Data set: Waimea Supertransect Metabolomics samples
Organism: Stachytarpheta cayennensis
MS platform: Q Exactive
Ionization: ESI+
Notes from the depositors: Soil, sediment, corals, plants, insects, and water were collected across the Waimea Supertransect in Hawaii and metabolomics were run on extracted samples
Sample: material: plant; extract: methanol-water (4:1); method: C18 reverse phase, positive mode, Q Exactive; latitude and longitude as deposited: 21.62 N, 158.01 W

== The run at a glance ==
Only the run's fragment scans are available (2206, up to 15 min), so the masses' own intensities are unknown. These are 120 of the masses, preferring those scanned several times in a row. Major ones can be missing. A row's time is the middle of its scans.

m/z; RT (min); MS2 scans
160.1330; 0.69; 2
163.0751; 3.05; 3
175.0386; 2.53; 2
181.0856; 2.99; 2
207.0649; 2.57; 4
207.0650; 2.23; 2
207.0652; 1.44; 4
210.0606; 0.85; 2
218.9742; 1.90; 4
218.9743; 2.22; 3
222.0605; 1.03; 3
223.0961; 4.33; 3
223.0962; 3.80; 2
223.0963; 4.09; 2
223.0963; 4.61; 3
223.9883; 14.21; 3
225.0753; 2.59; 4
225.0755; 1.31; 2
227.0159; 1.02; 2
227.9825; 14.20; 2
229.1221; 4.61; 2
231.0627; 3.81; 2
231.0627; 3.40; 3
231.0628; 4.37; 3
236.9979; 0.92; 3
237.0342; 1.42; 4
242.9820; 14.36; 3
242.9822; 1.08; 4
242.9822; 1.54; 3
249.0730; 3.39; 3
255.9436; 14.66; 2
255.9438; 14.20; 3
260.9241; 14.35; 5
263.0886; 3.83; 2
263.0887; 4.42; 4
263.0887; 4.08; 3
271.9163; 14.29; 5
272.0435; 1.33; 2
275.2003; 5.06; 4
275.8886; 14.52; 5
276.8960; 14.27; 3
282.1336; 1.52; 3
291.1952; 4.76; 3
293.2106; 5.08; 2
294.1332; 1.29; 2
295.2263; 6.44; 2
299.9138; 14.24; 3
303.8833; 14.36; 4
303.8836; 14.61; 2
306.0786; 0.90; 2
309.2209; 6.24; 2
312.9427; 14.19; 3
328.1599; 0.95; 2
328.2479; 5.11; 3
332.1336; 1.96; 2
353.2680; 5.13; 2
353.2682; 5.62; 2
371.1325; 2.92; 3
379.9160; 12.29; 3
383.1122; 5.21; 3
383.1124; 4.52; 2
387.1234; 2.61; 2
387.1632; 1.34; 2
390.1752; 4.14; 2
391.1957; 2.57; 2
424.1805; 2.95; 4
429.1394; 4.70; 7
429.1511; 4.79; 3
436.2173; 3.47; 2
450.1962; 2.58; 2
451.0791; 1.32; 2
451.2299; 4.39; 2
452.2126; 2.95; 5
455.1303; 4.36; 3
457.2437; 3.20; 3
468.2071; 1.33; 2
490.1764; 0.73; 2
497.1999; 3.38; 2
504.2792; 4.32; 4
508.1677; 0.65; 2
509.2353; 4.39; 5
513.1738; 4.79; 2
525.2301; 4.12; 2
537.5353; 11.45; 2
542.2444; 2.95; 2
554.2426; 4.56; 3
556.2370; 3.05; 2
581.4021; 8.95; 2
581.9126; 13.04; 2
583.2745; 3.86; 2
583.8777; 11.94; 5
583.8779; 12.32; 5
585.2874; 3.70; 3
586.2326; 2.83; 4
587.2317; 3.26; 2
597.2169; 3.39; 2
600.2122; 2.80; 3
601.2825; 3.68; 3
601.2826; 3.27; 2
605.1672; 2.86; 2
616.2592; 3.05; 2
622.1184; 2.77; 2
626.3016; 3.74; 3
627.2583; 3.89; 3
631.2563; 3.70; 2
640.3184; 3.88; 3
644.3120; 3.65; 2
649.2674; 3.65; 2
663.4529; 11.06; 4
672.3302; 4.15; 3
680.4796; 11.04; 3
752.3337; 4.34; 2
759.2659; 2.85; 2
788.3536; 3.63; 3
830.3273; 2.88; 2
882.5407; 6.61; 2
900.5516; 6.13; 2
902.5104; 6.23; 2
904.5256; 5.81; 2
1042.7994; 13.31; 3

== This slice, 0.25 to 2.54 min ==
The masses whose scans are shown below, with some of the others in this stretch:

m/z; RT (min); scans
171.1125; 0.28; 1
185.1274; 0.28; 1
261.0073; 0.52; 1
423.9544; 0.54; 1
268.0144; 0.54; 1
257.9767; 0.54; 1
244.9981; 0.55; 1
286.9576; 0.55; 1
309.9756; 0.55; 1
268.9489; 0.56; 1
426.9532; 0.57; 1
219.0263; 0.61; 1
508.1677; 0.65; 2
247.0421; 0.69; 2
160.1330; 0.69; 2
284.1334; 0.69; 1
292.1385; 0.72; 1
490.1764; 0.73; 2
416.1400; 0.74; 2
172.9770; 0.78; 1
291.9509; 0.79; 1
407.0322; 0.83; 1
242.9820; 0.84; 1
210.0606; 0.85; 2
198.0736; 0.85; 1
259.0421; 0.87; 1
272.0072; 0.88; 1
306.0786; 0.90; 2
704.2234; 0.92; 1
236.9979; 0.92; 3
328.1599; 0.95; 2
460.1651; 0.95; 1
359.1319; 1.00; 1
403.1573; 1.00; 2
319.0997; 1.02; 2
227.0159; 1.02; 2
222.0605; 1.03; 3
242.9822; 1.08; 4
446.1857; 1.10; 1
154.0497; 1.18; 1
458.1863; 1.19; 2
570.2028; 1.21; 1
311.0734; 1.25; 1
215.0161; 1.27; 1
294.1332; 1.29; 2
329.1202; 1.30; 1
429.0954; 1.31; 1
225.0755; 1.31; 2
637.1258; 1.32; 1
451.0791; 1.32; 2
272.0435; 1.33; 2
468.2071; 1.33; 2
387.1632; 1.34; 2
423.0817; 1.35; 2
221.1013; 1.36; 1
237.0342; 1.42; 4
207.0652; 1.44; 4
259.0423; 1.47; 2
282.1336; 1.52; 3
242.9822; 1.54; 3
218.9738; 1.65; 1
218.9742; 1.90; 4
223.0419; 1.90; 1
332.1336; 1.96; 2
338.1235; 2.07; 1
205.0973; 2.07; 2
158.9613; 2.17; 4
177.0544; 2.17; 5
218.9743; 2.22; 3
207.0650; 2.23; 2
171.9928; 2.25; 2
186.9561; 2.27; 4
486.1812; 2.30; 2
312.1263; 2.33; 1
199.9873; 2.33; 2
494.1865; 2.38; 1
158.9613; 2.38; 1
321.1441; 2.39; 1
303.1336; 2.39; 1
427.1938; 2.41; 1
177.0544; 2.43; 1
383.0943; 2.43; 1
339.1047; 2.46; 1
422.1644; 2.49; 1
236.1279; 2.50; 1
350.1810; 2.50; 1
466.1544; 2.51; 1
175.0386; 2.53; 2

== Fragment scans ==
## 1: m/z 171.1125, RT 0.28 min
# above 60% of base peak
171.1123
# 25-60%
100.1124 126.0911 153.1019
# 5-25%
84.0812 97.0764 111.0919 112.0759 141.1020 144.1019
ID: Assigned ions: 153.1019 C8H13N2O+, 126.0911 C7H12NO+, 100.1124 C6H14N+. The ion is C8H15N2O2+.

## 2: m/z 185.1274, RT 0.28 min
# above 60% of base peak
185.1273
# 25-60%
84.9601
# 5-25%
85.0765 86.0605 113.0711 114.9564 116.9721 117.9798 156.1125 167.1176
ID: Neutral losses: H2O to 167.1176. Small ions: 167.1176 C9H15N2O+, 113.0711 C5H9N2O+, 86.0605 C4H8NO+, 85.0765 C4H9N2+.

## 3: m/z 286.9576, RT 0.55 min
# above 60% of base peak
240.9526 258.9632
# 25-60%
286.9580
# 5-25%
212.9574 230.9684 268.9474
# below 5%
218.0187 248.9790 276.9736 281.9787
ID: Reads as inorganic or metal-containing ion.

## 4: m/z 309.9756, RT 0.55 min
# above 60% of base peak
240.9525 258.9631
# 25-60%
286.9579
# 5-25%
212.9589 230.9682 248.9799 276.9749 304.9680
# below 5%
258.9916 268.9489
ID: Reads as inorganic or metal-containing ion.

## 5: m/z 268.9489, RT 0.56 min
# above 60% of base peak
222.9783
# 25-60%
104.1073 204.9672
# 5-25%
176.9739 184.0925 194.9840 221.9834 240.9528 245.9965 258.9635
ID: Reads as inorganic or metal-containing ion.

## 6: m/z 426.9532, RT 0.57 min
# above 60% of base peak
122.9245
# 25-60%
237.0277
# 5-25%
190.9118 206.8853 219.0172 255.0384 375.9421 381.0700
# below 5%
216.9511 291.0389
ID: Reads as inorganic or metal-containing ion.

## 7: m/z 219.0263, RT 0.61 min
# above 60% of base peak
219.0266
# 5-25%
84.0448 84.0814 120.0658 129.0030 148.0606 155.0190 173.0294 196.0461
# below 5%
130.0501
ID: Small ions: 130.0501 C5H8NO3+, 84.0448 C4H6NO+.

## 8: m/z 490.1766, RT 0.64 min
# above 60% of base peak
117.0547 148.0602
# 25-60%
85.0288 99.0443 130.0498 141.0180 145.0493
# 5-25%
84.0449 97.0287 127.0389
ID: The ion is C17H32NO15+. A better scan would help confirm this.

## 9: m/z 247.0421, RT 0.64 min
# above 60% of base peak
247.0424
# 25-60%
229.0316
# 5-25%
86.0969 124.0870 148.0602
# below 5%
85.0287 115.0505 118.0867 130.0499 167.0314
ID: Neutral losses: H2O to 229.0316. Small ions: 85.0287 C4H5O2+. Formula candidates: C5H15N2O5S2+, score 0.16.

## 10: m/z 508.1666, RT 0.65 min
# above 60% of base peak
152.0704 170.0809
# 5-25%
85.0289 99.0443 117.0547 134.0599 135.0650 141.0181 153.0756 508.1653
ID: Formula candidates: C20H30NO14+, score 0.52. If right, neutral C20H26O14, [M+NH4]+. Under C20H30NO14+: fragment formulas: 170.0809 C8H12NO3+, 152.0704 C8H10NO2+, 135.0650 C5H11O4+, 117.0547 C5H9O3+, 99.0443 C5H7O2+, 85.0289 C4H5O2+.

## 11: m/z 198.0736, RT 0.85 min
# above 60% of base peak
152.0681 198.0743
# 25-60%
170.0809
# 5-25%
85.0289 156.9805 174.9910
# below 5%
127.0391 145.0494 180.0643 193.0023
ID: Fragments: 152.0681 C6H11NNaO2+, 127.0391 C6H7O3+, 85.0289 C4H5O2+. Ion C7H13NNaO4+, likely [M+Na]+ of C7H13NO4; structure open. Likely class: Carboxylic acids and derivatives.
Ranked candidates for C7H13NO4 [M+Na]+:
  2-aminoheptanedioic acid, NC(CCCCC(=O)O)C(=O)O 6%
  2-(carboxymethylamino)-3-methylbutanoic acid, CC(C)C(NCC(=O)O)C(=O)O 4%
  2-[[(1R)-1-carboxyethyl]amino]butanoic acid, CCC(NC(C)C(=O)O)C(=O)O 4%
  something else 86%

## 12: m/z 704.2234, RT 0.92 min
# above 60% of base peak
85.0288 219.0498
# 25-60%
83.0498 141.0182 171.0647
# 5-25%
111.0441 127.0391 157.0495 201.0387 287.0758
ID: Peaks explained: 219.0498 C8H11O7+, 171.0647 C8H11O4+, 141.0182 C6H5O4+, 85.0288 C4H5O2+. Ion C26H42NO21+, likely [M+NH4]+ of C26H38O21; structure open. Likely class: Organooxygen compounds.

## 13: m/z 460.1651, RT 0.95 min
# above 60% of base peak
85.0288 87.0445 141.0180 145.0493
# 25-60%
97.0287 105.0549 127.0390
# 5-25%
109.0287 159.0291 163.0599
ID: Fragments: 145.0493 C6H9O4+, 141.0180 C6H5O4+, 85.0288 C4H5O2+. Ion C16H30NO14+, likely [M+NH4]+ of C16H26O14; structure open.

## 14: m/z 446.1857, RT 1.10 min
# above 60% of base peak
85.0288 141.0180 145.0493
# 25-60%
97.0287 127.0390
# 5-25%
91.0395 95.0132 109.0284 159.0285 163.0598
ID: Ion C16H32NO13+, likely [M+NH4]+ of C16H28O13; structure open.

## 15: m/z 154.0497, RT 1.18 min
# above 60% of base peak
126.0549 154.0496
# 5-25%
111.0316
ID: Ion C7H8NO3+, likely [M+H]+ of C7H7NO3; structure open.
Ranked candidates for C7H7NO3 [M+H]+:
  2-amino-5-methoxycyclohexa-2,5-diene-1,4-dione, COC1=CC(=O)C(N)=CC1=O 19%
  2-amino-6-methoxycyclohexa-2,5-diene-1,4-dione, COC1=CC(=O)C=C(N)C1=O 11%
  4-amino-5-methoxycyclohexa-3,5-diene-1,2-dione, COC1=CC(=O)C(=O)C=C1N 6%
  something else 64%

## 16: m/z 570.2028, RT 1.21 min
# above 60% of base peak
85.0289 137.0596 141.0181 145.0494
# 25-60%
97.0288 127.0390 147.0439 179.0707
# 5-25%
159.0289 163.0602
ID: Assigned product ions: 147.0439 C9H7O2+, 145.0494 C6H9O4+, 141.0181 C6H5O4+, 137.0596 C8H9O2+, 127.0390 C6H7O3+, 85.0289 C4H5O2+. Ion C22H36NO16+, likely [M+NH4]+ of C22H32O16; structure open.

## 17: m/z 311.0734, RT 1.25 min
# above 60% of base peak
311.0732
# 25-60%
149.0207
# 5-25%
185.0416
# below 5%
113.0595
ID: Fragment formulas: 185.0416 C6H10NaO5+, 149.0207 C6H6NaO3+. Ion C12H16NaO8+, likely [M+Na]+ of C12H16O8; structure open. Likely class: Organooxygen compounds.
Ranked candidates for C12H16O8 [M+Na]+:
  Glucosylisomaltol, CC(=O)c1occc1OC1OC(CO)C(O)C(O)C1O 13%
  Cc1occc(=O)c1OC1OC(CO)C(O)C(O)C1O 8%
  something else 79%

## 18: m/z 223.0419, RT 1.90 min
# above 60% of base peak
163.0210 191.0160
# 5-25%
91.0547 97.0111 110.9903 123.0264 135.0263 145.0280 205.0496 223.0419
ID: Assigned product ions: 191.0160 C10H7O2S+, 163.0210 C9H7OS+. The ion is C11H11O3S+.

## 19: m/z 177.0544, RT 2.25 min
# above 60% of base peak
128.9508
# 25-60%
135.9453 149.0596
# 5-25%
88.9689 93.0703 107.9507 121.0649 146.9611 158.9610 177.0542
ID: Neutral losses: CO to 149.0596. Peaks explained: 149.0596 C9H9O2+, 93.0703 C7H9+. Tentative composition C10H9O3+. Much of the strong signal is not assigned to this ion.

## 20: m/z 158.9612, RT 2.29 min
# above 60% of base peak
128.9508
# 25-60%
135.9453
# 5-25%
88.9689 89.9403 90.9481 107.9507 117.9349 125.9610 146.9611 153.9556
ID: Reads as inorganic or metal-containing ion.

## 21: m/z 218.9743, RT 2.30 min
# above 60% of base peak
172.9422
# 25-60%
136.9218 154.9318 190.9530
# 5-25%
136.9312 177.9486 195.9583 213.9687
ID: Reads as inorganic or metal-containing ion.

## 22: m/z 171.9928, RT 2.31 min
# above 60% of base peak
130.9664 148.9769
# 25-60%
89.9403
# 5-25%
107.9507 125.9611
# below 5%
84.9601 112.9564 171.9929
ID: Reads as inorganic or metal-containing ion.

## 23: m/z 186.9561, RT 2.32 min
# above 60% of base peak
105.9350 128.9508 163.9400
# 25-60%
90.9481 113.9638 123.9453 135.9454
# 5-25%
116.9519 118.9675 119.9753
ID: Reads as inorganic or metal-containing ion.

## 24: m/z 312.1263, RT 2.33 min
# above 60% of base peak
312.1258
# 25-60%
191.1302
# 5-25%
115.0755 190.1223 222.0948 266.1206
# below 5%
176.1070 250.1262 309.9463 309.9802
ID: C15H22NO4S+ fits the precursor's mass; [M+H]+ of C15H21NO4S. Structure not assigned.

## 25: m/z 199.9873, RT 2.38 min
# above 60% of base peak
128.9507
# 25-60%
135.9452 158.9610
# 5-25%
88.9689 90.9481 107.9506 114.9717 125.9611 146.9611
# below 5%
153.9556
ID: Reads as inorganic or metal-containing ion.

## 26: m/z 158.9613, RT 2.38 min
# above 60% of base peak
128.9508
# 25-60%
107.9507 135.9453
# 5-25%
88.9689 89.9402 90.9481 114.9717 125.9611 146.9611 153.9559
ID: Reads as inorganic or metal-containing ion.

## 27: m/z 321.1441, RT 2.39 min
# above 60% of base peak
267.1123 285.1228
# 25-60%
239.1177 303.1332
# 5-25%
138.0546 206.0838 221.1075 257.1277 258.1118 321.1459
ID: Neutral losses: H2O to 303.1332, 2 H2O to 285.1228, 3 H2O to 267.1123, CH2O2 + H2O to 257.1277. Peaks explained: 303.1332 C16H19N2O4+, 285.1228 C16H17N2O3+, 267.1123 C16H15N2O2+, 239.1177 C15H15N2O+. Tentatively Cc1ncc(CO)c(Cc2nc(C)c(O)c(CO)c2CO)c1O or a related isomer (C16H20N2O5, [M+H]+). Likely class: Pyridines and derivatives.
Ranked candidates for C16H20N2O5 [M+H]+:
  Cc1ncc(CO)c(Cc2nc(C)c(O)c(CO)c2CO)c1O 32%
  Cc1ncc(CO)c(CO)c1Oc1c(C)ncc(CO)c1CO 5%
  Cc1ncc(Cc2nc(C)c(O)c(CO)c2CO)c(CO)c1O 4%
  something else 59%

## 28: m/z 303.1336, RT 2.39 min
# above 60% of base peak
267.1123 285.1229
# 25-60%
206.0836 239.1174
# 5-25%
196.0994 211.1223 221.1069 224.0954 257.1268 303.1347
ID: Comes out with scan 27, and together they fit one molecule, C16H20N2O5, as [M+H]+ there and [M+H-H2O]+ here. So this ion is probably C16H19N2O4+.

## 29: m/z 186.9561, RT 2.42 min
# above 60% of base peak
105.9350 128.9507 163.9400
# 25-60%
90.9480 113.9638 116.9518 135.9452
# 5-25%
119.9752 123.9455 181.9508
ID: Reads as inorganic or metal-containing ion.

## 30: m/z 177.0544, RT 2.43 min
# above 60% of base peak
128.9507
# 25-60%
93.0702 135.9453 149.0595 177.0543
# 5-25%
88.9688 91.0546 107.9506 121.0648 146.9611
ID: Neutral losses: CO to 149.0595, C3H2O3 to 91.0546. Tentative composition C10H9O3+. May be an in-source fragment. Much of the strong signal is not assigned to this ion.

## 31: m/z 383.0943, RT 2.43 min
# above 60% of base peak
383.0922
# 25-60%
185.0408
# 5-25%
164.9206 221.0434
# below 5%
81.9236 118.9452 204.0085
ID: The ion is C15H20NaO10+. A better scan would help confirm this.

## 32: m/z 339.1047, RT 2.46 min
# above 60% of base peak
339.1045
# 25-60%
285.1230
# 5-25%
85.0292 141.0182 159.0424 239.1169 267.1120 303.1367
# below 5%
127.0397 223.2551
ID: Neutral losses: C6H12O6 to 159.0424. Tentative composition C14H20NaO8+. Another ion of the same compound would help confirm this.

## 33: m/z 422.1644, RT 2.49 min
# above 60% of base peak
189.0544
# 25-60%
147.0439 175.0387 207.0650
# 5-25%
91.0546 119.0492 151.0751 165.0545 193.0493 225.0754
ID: Fragment formulas: 225.0754 C11H13O5+, 207.0650 C11H11O4+, 189.0544 C11H9O3+, 175.0387 C10H7O3+, 147.0439 C9H7O2+, 119.0492 C8H7O+. Tentatively gardenoside, COC(=O)C1=COC(OC2OC(CO)C(O)C(O)C2O)C2C1C=CC2(O)CO or a related isomer (C17H24O11, [M+NH4]+). Likely class: Prenol lipids.

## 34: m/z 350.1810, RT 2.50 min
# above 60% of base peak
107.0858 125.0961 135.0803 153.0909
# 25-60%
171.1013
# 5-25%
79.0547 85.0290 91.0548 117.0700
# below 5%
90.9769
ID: Fragments: 135.0803 C9H11O+, 125.0961 C8H13O+, 107.0858 C8H11+. Ion C15H28NO8+, likely [M+NH4]+ of C15H24O8; structure open.
Ranked candidates for C15H24O8 [M+NH4]+:
  CC1(O)CCC2=CCOC(OC3OC(CO)C(O)C(O)C3O)C21 13%
  CC1=COC(OC2OC(CO)C(O)C(O)C2O)C2C(O)CCC12 3%
  something else 84%

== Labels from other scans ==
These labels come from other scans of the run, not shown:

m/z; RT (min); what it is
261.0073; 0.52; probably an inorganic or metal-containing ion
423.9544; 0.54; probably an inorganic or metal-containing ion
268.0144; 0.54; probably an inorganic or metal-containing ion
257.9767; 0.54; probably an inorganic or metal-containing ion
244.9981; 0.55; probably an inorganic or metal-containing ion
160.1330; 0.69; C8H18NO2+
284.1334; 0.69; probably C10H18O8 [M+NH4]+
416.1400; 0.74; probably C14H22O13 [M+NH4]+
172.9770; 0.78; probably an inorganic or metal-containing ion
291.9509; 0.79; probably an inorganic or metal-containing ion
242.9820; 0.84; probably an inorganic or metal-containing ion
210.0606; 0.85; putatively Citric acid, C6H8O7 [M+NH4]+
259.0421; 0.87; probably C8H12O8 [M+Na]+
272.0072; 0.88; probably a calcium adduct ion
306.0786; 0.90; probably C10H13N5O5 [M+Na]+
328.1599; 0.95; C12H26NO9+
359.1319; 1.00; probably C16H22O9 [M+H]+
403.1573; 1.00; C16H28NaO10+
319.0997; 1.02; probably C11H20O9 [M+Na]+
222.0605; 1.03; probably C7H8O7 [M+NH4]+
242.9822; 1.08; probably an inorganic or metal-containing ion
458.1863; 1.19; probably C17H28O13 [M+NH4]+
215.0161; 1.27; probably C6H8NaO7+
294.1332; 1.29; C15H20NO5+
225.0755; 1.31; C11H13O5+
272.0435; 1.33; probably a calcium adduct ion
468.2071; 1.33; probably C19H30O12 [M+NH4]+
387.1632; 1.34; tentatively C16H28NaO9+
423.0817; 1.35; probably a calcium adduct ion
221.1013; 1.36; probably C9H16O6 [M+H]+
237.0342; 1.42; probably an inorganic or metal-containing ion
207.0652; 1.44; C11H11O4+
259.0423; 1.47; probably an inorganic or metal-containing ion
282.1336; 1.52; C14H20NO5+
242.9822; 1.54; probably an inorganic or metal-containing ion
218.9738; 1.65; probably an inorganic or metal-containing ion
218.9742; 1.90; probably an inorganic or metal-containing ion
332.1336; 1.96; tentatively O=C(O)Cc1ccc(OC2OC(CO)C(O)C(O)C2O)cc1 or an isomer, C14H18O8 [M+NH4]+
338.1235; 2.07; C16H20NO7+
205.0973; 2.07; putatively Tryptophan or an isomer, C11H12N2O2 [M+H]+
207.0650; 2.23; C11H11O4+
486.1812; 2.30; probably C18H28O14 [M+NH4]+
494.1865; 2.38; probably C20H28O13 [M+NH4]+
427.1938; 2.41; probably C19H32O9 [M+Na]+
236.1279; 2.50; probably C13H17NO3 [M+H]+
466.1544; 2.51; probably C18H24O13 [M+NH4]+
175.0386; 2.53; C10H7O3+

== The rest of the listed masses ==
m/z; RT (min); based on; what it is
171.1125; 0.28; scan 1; C8H15N2O2+
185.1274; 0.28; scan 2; no label
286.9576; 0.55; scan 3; probably an inorganic or metal-containing ion
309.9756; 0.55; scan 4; probably an inorganic or metal-containing ion
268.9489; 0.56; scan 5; probably an inorganic or metal-containing ion
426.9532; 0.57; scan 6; probably an inorganic or metal-containing ion
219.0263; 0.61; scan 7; no label
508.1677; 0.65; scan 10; no label
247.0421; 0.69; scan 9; no label
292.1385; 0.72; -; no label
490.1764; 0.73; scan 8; probably C17H32NO15+
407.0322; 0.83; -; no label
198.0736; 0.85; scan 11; probably C7H13NO4 [M+Na]+
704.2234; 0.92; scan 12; probably C26H38O21 [M+NH4]+
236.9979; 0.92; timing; probably [M+2Na-H]+ of the molecule that gives 210.0606 (putatively Citric acid)
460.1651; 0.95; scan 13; probably C16H26O14 [M+NH4]+
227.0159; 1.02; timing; probably [M+Na]+ of the molecule that gives 222.0605 (C7H8O7)
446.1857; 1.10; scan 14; probably C16H28O13 [M+NH4]+
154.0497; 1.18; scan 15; probably C7H7NO3 [M+H]+
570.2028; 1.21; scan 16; probably C22H32O16 [M+NH4]+
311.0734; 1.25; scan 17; probably C12H16O8 [M+Na]+
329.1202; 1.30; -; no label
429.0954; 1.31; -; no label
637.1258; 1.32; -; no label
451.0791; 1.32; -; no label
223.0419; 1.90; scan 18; C11H11O3S+
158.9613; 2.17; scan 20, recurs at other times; probably an inorganic or metal-containing ion (perhaps background, or a peak's tail)
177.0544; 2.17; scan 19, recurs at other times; tentatively C10H9O3+ (the spectrum may be mixed) (perhaps background, or a peak's tail)
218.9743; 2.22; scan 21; probably an inorganic or metal-containing ion
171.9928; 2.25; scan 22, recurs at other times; probably an inorganic or metal-containing ion (perhaps background, or a peak's tail)
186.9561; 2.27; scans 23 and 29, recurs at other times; probably an inorganic or metal-containing ion (perhaps background, or a peak's tail)
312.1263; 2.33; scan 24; probably C15H21NO4S [M+H]+
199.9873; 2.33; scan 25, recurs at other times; probably an inorganic or metal-containing ion (perhaps background, or a peak's tail)
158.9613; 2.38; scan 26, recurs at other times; probably an inorganic or metal-containing ion (perhaps background, or a peak's tail)
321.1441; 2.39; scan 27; tentatively Cc1ncc(CO)c(Cc2nc(C)c(O)c(CO)c2CO)c1O or an isomer, C16H20N2O5 [M+H]+
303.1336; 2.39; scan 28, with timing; probably [M+H-H2O]+ of the molecule that gives 321.1441 (tentatively Cc1ncc(CO)c(Cc2nc(C)c(O)c(CO)c2CO)c1O or an isomer)
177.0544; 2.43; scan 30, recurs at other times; tentatively C10H9O3+ (the spectrum may be mixed) (perhaps background, or a peak's tail)
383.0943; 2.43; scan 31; probably C15H20NaO10+
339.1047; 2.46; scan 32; tentatively C14H20NaO8+
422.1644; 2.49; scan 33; tentatively gardenoside or an isomer, C17H24O11 [M+NH4]+
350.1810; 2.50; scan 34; probably C15H24O8 [M+NH4]+

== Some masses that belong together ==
- At 0.85 min, 2 masses probably come from one molecule, putatively Citric acid (C6H8O7): 210.0606 [M+NH4]+ and 236.9979 [M+2Na-H]+.
- At 1.03 min, 2 masses probably come from one molecule, C7H8O7: 222.0605 [M+NH4]+ and 227.0159 [M+Na]+.
- At 2.39 min, 2 masses probably come from one molecule, tentatively Cc1ncc(CO)c(Cc2nc(C)c(O)c(CO)c2CO)c1O or an isomer (C16H20N2O5): 321.1441 [M+H]+ and 303.1336 [M+H-H2O]+.